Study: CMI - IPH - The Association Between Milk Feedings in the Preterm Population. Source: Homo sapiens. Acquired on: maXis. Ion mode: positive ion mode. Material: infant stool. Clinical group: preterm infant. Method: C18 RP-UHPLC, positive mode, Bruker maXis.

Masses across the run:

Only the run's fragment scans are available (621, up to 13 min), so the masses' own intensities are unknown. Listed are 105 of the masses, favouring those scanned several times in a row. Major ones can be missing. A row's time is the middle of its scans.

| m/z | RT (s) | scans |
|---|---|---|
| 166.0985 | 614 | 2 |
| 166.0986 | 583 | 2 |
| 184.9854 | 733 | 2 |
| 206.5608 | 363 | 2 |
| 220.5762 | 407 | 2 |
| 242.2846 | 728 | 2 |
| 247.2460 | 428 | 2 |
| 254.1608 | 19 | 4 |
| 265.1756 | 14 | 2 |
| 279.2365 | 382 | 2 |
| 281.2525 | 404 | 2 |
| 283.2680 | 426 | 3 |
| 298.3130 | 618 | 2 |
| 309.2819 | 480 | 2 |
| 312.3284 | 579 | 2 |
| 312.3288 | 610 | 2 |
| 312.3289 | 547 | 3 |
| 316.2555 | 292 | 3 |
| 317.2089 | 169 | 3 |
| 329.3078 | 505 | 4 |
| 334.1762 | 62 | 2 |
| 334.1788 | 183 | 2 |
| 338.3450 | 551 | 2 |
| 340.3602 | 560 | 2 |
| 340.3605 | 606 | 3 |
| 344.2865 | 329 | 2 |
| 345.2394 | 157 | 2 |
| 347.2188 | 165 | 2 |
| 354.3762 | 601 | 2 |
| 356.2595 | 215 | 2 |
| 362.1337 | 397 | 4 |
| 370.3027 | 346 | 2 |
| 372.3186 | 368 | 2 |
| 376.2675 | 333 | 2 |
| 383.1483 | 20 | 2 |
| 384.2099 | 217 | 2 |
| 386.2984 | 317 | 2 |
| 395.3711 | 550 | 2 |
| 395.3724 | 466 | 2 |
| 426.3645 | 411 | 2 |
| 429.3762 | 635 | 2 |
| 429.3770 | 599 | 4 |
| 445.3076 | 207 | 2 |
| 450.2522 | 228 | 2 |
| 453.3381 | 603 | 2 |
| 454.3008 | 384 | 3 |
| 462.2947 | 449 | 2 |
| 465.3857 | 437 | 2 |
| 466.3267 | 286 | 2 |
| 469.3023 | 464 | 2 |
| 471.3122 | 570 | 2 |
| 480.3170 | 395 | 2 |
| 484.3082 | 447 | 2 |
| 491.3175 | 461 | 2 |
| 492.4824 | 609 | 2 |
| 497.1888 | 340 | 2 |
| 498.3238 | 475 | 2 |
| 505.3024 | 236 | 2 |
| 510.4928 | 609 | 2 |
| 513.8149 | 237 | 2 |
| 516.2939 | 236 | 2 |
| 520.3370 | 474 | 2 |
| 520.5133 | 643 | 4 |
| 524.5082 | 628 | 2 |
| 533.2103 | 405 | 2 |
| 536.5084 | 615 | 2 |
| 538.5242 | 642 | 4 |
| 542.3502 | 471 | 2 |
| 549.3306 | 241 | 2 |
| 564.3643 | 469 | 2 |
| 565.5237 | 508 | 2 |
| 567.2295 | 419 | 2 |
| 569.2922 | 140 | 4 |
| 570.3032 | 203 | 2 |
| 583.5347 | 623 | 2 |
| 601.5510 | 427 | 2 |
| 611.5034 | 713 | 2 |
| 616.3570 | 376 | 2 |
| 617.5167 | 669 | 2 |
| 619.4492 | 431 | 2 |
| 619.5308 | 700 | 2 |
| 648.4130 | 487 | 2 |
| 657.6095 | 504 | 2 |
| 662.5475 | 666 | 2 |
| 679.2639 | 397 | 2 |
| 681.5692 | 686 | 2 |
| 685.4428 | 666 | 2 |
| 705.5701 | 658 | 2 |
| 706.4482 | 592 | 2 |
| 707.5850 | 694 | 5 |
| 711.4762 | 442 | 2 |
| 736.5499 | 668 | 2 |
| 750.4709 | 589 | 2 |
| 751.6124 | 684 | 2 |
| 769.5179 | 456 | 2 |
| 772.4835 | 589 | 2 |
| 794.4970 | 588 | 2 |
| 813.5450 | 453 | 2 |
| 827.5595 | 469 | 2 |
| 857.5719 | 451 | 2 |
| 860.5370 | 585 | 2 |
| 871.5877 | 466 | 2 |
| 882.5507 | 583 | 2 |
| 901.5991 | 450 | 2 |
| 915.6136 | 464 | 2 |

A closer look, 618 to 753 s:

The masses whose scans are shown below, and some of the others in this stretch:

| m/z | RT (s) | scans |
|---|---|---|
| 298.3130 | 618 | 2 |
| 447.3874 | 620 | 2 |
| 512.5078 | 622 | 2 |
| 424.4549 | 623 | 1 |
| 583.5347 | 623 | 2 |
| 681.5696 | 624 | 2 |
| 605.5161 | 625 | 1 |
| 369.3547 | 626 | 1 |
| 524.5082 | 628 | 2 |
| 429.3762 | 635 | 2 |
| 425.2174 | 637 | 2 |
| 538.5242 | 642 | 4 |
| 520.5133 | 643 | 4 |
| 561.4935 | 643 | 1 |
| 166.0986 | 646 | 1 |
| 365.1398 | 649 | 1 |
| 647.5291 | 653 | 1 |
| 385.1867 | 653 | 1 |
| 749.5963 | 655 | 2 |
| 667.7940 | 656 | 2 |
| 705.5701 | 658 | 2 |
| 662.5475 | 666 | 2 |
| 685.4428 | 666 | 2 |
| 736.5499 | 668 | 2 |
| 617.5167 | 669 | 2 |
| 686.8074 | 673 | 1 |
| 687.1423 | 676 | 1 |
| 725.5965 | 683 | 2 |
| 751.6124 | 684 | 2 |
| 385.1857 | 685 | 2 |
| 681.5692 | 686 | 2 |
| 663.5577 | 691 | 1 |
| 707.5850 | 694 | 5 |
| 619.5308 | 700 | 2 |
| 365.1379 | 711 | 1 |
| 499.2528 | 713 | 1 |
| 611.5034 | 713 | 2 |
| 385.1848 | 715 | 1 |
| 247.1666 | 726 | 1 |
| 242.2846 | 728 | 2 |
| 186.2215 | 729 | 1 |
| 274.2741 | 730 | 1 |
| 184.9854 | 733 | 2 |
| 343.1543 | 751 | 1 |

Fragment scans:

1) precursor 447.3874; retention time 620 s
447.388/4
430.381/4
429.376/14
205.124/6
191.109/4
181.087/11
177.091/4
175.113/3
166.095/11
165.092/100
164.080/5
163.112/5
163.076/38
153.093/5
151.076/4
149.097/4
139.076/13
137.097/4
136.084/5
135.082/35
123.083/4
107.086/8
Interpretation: C29H51O3+; most likely C29H50O3 as [M+H]+. No structure assigned.
Chance of each structure for C29H50O3 [M+H]+: Tocopherylquinone, CC1=C(C)C(=O)C(CCC(C)(O)CCCC(C)CCCC(C)CCCC(C)C)=C(C)C1=O, p=50%; CC1=C(C)C(=O)C2(CCC(C)CCCC(C)CCCC(C)CCCC(C)C)OC2(C)C1=O, p=6%; CC1=C(C)C2=C(CCC(C)(CCCC(C)CCCC(C)CCCC(C)C)O2)C(C)(O)C1=O, p=6%; Cc1c(O)c(C)c2c(c1CO)OC(C)(CCCC(C)CCCC(C)CCCC(C)C)CC2, p=5%; CC1=C(C)C(C)(O)C(=O)C2=C1OC(C)(CCCC(C)CCCC(C)CCCC(C)C)CC2, p=4%; none of these, p=29%
Assigned peaks: 107.086 C8H11+; 135.082 C9H11O+; 139.076 C8H11O2+; 149.097 C10H13O+; 151.076 C9H11O2+; 153.093 C9H13O2+; 163.076 C10H11O2+; 165.092 C10H13O2+; 181.087 C10H13O3+; 205.124 C13H17O2+; 429.376 C29H49O2+ (loss of H2O); 447.388 precursor

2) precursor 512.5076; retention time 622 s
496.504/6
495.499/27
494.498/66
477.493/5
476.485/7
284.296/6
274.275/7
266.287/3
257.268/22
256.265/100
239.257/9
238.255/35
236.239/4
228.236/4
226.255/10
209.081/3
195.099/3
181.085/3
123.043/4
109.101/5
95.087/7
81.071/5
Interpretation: C32H66NO3+; most likely C32H65NO3 as [M+H]+. No structure assigned. Likely class: Sphingolipids.
Assigned peaks: 81.071 C6H9+; 95.087 C7H11+; 109.101 C8H13+; 226.255 C15H32N+; 236.239 C16H30N+; 238.255 C16H32N+; 256.265 C16H34NO+; 274.275 C16H36NO2+; 284.296 C18H38NO+; 476.485 C32H62NO+ (loss of 2 H2O); 494.498 C32H64NO2+ (loss of H2O)

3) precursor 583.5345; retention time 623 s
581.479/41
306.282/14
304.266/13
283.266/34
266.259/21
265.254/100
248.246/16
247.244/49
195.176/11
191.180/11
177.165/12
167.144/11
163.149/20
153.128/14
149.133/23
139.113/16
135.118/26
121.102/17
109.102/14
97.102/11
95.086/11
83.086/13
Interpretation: C36H71O5+; most likely C36H70O5 as [M+H]+. No structure assigned.
Chance of each structure for C36H70O5 [M+H]+: 12-(12-hydroxyoctadecanoyloxy)octadecanoic acid, CCCCCCC(O)CCCCCCCCCCC(=O)OC(CCCCCC)CCCCCCCCCCC(=O)O, p=25%; 2-(12-hydroxyoctadecanoyloxy)octadecanoic acid, CCCCCCCCCCCCCCCCC(OC(=O)CCCCCCCCCCC(O)CCCCCC)C(=O)O, p=13%; 12-(7-hydroxyoctadecanoyloxy)octadecanoic acid, CCCCCCCCCCCC(O)CCCCCC(=O)OC(CCCCCC)CCCCCCCCCCC(=O)O, p=5%; 2-(18-hydroxyoctadecanoyloxy)octadecanoic acid, CCCCCCCCCCCCCCCCC(OC(=O)CCCCCCCCCCCCCCCCCO)C(=O)O, p=5%; 12-hydroxyoctadecanoyl 12-hydroxyoctadecanoate, CCCCCCC(O)CCCCCCCCCCC(=O)OC(=O)CCCCCCCCCCC(O)CCCCCC, p=4%; none of these, p=48%
Assigned peaks: 83.086 C6H11+; 95.086 C7H11+; 97.102 C7H13+; 109.102 C8H13+; 121.102 C9H13+; 135.118 C10H15+; 139.113 C9H15O+; 149.133 C11H17+; 153.128 C10H17O+; 163.149 C12H19+; 167.144 C11H19O+; 177.165 C13H21+; 191.180 C14H23+; 195.176 C13H23O+; 247.244 C18H31+; 265.254 C18H33O+; 283.266 C18H35O2+

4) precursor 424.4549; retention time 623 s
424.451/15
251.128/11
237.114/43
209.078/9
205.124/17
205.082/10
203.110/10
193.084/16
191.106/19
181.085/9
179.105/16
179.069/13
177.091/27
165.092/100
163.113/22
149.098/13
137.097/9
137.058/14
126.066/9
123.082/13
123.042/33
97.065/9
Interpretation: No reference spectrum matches. Formula: undetermined. Fragments with one fitting formula: 149.098 C10H13O+, 123.082 C8H11O+.

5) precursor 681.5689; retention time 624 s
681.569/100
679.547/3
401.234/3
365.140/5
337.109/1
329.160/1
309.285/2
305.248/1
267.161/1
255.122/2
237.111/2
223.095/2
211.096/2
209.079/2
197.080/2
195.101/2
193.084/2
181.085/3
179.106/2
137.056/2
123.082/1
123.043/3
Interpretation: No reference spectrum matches. Formula: undetermined. Fragments with one fitting formula: 123.082 C8H11O+.

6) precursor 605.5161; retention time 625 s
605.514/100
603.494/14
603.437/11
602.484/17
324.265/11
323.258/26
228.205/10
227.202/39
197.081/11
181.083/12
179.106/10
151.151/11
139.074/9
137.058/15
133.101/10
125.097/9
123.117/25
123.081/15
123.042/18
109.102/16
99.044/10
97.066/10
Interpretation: Appears at about the same time as scan 3, and together they fit one molecule, C36H70O5, as [M+H]+ there and [M+Na]+ here. Going by this scan only: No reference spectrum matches. Formula: undetermined. Fragments with one fitting formula: 123.117 C9H15+, 109.102 C8H13+.

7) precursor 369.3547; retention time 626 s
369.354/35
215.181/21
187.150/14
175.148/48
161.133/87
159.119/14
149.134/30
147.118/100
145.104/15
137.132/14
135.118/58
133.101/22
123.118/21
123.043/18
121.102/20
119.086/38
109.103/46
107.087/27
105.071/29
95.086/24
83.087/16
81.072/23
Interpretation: C27H45+; most likely C27H48O2 as [M+H-2H2O]+. No structure assigned.
Chance of each structure for C27H48O2 [M+H-2H2O]+: 5-beta-cholestan-3-beta,6-beta-diol, CC(C)CCCC(C)C1CCC2C3CC(O)C4CC(O)CCC4(C)C3CCC12C, p=13%; CC(C)CCCC(C)C1CCC2C3CCC4CC(O)CC(O)C4(C)C3CCC12C, p=6%; 5beta-cholestane-3alpha,7alpha-diol, CC(C)CCCC(C)C1CCC2C3C(O)CC4CC(O)CCC4(C)C3CCC12C, p=5%; 5alpha-Hydroxycholesterol, CC(C)CCCC(C)C1CCC2C3CCC4(O)CC(O)CCC4(C)C3CCC12C, p=5%; none of these, p=71%
Assigned peaks: 95.086 C7H11+; 105.071 C8H9+; 107.087 C8H11+; 109.103 C8H13+; 119.086 C9H11+; 121.102 C9H13+; 123.118 C9H15+; 133.101 C10H13+; 135.118 C10H15+; 147.118 C11H15+; 149.134 C11H17+; 161.133 C12H17+; 175.148 C13H19+; 187.150 C14H19+; 215.181 C16H23+; 369.354 precursor

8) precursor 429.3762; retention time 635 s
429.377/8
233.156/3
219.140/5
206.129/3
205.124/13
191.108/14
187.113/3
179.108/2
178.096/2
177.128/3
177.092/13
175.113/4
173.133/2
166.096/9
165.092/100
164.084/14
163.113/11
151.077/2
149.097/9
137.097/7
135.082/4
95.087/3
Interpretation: C29H49O2+; most likely C29H48O2 as [M+H]+. No structure assigned.
Assigned peaks: 137.097 C9H13O+; 149.097 C10H13O+; 163.113 C11H15O+; 164.084 C10H12O2+•; 165.092 C10H13O2+; 177.092 C11H13O2+; 191.108 C12H15O2+; 205.124 C13H17O2+; 219.140 C14H19O2+; 429.377 precursor

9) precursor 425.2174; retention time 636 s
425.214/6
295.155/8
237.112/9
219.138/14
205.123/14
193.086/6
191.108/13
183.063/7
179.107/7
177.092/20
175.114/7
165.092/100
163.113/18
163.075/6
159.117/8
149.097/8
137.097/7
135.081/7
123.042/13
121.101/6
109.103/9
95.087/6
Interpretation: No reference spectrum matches. Formula: undetermined. Fragments with one fitting formula: 121.101 C9H13+, 109.103 C8H13+, 95.087 C7H11+.

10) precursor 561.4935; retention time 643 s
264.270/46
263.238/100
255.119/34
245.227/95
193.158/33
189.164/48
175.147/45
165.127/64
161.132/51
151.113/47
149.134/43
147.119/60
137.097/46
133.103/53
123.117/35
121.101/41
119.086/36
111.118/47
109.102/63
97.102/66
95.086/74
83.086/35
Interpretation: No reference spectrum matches. Formula: undetermined. Fragments with one fitting formula: 151.113 C10H15O+, 149.134 C11H17+, 133.103 C10H13+, 121.101 C9H13+, 119.086 C9H11+, 111.118 C8H15+, 109.102 C8H13+, 97.102 C7H13+, 95.086 C7H11+, 83.086 C6H11+.

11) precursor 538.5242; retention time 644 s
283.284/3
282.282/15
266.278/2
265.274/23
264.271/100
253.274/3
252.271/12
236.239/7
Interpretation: Probably Cer 34:1;O2, C34H67NO3, as [M+H]+.
Assigned peaks: 236.239 C16H30N+; 252.271 C17H34N+; 264.271 C18H34N+; 282.282 C18H36NO+

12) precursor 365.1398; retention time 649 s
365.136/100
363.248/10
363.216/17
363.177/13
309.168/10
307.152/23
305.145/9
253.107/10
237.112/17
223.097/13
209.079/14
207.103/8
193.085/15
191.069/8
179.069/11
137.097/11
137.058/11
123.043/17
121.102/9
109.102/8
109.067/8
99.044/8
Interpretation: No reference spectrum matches. Formula: undetermined. Fragments with one fitting formula: 121.102 C9H13+, 109.102 C8H13+, 109.067 C7H9O+.

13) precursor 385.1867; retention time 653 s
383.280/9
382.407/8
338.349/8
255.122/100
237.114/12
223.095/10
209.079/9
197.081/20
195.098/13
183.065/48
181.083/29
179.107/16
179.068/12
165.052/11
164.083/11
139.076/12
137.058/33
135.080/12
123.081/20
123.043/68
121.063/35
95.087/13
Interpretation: Ion formula probably C17H30NaO8+.
Assigned peaks: 95.087 C7H11+; 121.063 C6H10NaO+; 123.043 C5H8NaO2+; 123.081 C8H11O+; 135.080 C9H11O+; 137.058 C6H10NaO2+; 139.076 C8H11O2+; 179.068 C8H12NaO3+; 179.107 C11H15O2+; 183.065 C7H12NaO4+; 197.081 C10H13O4+; 209.079 C9H14NaO4+; 223.095 C10H16NaO4+; 255.122 C11H20NaO5+

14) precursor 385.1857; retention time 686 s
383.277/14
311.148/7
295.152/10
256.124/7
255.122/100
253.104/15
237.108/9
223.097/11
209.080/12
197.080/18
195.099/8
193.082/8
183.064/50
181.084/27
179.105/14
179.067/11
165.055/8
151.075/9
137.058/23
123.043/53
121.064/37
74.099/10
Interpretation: Ion formula probably C17H30NaO8+.
Assigned peaks: 121.064 C6H10NaO+; 123.043 C5H8NaO2+; 137.058 C6H10NaO2+; 151.075 C7H12NaO2+; 165.055 C9H9O3+; 179.105 C9H16NaO2+; 181.084 C8H14NaO3+; 183.064 C7H12NaO4+; 195.099 C9H16NaO3+; 197.080 C8H14NaO4+; 209.080 C9H14NaO4+; 223.097 C10H16NaO4+; 255.122 C11H20NaO5+; 295.152 C14H24NaO5+ (loss of C3H6O3); 311.148 C14H24NaO6+ (loss of C3H6O2)

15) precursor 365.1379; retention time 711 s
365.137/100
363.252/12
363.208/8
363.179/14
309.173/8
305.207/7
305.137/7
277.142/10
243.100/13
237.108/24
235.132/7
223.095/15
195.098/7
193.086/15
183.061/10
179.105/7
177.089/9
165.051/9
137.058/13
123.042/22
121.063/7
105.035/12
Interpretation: Ion formula probably C20H22NaO5+. A better scan would help confirm this.

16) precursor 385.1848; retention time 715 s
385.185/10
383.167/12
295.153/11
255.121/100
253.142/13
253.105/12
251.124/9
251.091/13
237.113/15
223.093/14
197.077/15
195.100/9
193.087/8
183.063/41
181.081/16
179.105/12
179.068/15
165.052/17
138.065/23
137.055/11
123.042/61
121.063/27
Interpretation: Ion formula probably C17H30NaO8+.
Assigned peaks: 121.063 C6H10NaO+; 123.042 C5H8NaO2+; 165.052 C7H10NaO3+; 179.105 C9H16NaO2+; 183.063 C7H12NaO4+; 193.087 C11H13O3+; 195.100 C9H16NaO3+; 237.113 C11H18NaO4+; 251.091 C11H16NaO5+; 253.105 C11H18NaO5+; 253.142 C12H22NaO4+; 255.121 C11H20NaO5+; 295.153 C14H24NaO5+ (loss of C3H6O3); 385.185 precursor

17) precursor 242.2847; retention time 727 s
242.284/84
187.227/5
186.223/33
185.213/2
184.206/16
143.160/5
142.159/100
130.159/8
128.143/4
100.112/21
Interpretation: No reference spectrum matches. Formula: undetermined. Mass differences fit C4H8 to 186.223. Fragments with one fitting formula: 130.159 C8H20N+, 100.112 C6H14N+.

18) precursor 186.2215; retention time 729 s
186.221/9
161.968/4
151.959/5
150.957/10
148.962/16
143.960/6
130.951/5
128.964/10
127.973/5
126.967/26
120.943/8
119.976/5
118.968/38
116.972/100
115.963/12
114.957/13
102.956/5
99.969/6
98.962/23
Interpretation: Ion formula probably C12H28N+. The call may need more than this one scan. Much of the strong signal is not assigned to this ion.

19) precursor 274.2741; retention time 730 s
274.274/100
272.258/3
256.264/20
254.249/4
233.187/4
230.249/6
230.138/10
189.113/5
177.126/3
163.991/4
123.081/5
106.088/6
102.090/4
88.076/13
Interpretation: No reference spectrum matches. Formula: undetermined. Fragments with one fitting formula: 106.088 C4H12NO2+, 88.076 C4H10NO+.

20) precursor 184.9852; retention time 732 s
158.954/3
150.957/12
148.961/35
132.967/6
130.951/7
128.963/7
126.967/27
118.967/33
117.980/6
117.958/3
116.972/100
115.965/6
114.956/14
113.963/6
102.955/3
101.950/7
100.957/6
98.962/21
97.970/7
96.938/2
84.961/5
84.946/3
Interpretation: Reads as inorganic or metal-containing ion.

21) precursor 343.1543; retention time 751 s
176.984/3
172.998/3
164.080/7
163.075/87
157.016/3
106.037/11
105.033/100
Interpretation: [M+H]+ of C20H22O5; probably Di(propylene glycol) dibenzoate, CC(COCC(C)OC(=O)c1ccccc1)OC(=O)c1ccccc1 or a near isomer. Likely class: Benzene and substituted derivatives.
Chance of each structure for C20H22O5 [M+H]+: Di(propylene glycol) dibenzoate, CC(COCC(C)OC(=O)c1ccccc1)OC(=O)c1ccccc1, p=30%; 2-(2-benzoyloxypropoxy)propyl benzoate, CC(COC(=O)c1ccccc1)OCC(C)OC(=O)c1ccccc1, p=11%; 3-(3-benzoyloxypropoxy)propyl benzoate, O=C(OCCCOCCCOC(=O)c1ccccc1)c1ccccc1, p=10%; 2-(1-benzoyloxypropan-2-yloxy)propyl benzoate, CC(COC(=O)c1ccccc1)OC(C)COC(=O)c1ccccc1, p=9%; none of these, p=40%
Assigned peaks: 105.033 C7H5O+; 163.075 C10H11O2+

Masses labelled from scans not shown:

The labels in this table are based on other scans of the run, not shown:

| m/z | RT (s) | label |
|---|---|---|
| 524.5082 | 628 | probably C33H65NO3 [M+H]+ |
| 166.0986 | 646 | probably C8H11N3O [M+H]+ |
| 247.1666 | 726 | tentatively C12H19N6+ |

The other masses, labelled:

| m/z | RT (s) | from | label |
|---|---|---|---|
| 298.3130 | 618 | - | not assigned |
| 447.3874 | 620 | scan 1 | probably C29H50O3 [M+H]+ |
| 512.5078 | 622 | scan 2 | probably C32H65NO3 [M+H]+ |
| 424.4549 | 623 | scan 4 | not assigned |
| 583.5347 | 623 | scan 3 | probably C36H70O5 [M+H]+ |
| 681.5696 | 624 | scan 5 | not assigned |
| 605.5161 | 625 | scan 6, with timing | probably [M+Na]+ of the molecule that gives 583.5347 (C36H70O5) |
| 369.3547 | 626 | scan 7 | probably C27H48O2 [M+H-2H2O]+ |
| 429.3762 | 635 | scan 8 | probably C29H48O2 [M+H]+ |
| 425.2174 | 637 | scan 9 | not assigned |
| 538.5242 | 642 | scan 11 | likely Cer 34:1;O2, C34H67NO3 [M+H]+ |
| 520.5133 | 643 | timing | probably [M+H-H2O]+ of the molecule that gives 538.5242 (likely Cer 34:1;O2) |
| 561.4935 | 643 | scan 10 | not assigned |
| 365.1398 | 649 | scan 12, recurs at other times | not assigned (perhaps background, or a peak's tail) |
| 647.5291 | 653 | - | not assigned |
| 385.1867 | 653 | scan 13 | tentatively C17H30NaO8+ |
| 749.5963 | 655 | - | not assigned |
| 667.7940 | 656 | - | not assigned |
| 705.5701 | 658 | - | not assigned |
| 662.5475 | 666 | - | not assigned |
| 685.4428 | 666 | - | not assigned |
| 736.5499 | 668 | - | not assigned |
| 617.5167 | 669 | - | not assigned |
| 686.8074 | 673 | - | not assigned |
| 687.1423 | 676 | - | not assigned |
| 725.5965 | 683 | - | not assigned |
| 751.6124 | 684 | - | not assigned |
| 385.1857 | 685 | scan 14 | tentatively C17H30NaO8+ |
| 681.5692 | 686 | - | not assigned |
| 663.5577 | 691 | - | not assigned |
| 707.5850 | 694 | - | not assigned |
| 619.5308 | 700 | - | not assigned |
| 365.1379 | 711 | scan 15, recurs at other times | tentatively C20H22NaO5+ (perhaps background, or a peak's tail) |
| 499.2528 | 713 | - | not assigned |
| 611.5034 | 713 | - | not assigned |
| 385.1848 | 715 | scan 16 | tentatively C17H30NaO8+ |
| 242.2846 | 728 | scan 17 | not assigned |
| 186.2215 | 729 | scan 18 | tentatively C12H28N+ (the spectrum may be mixed) |
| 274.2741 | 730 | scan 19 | not assigned |
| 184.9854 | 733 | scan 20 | probably an inorganic or metal-containing ion |
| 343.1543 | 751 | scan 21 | likely Di(propylene glycol) dibenzoate or an isomer, C20H22O5 [M+H]+, usually a lab contaminant |

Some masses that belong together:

- At 623 s, 2 masses probably come from one molecule, C36H70O5: 583.5347 [M+H]+ and 605.5161 [M+Na]+.
- At 642 s, 2 masses probably come from one molecule, likely Cer 34:1;O2 (C34H67NO3): 538.5242 [M+H]+ and 520.5133 [M+H-H2O]+.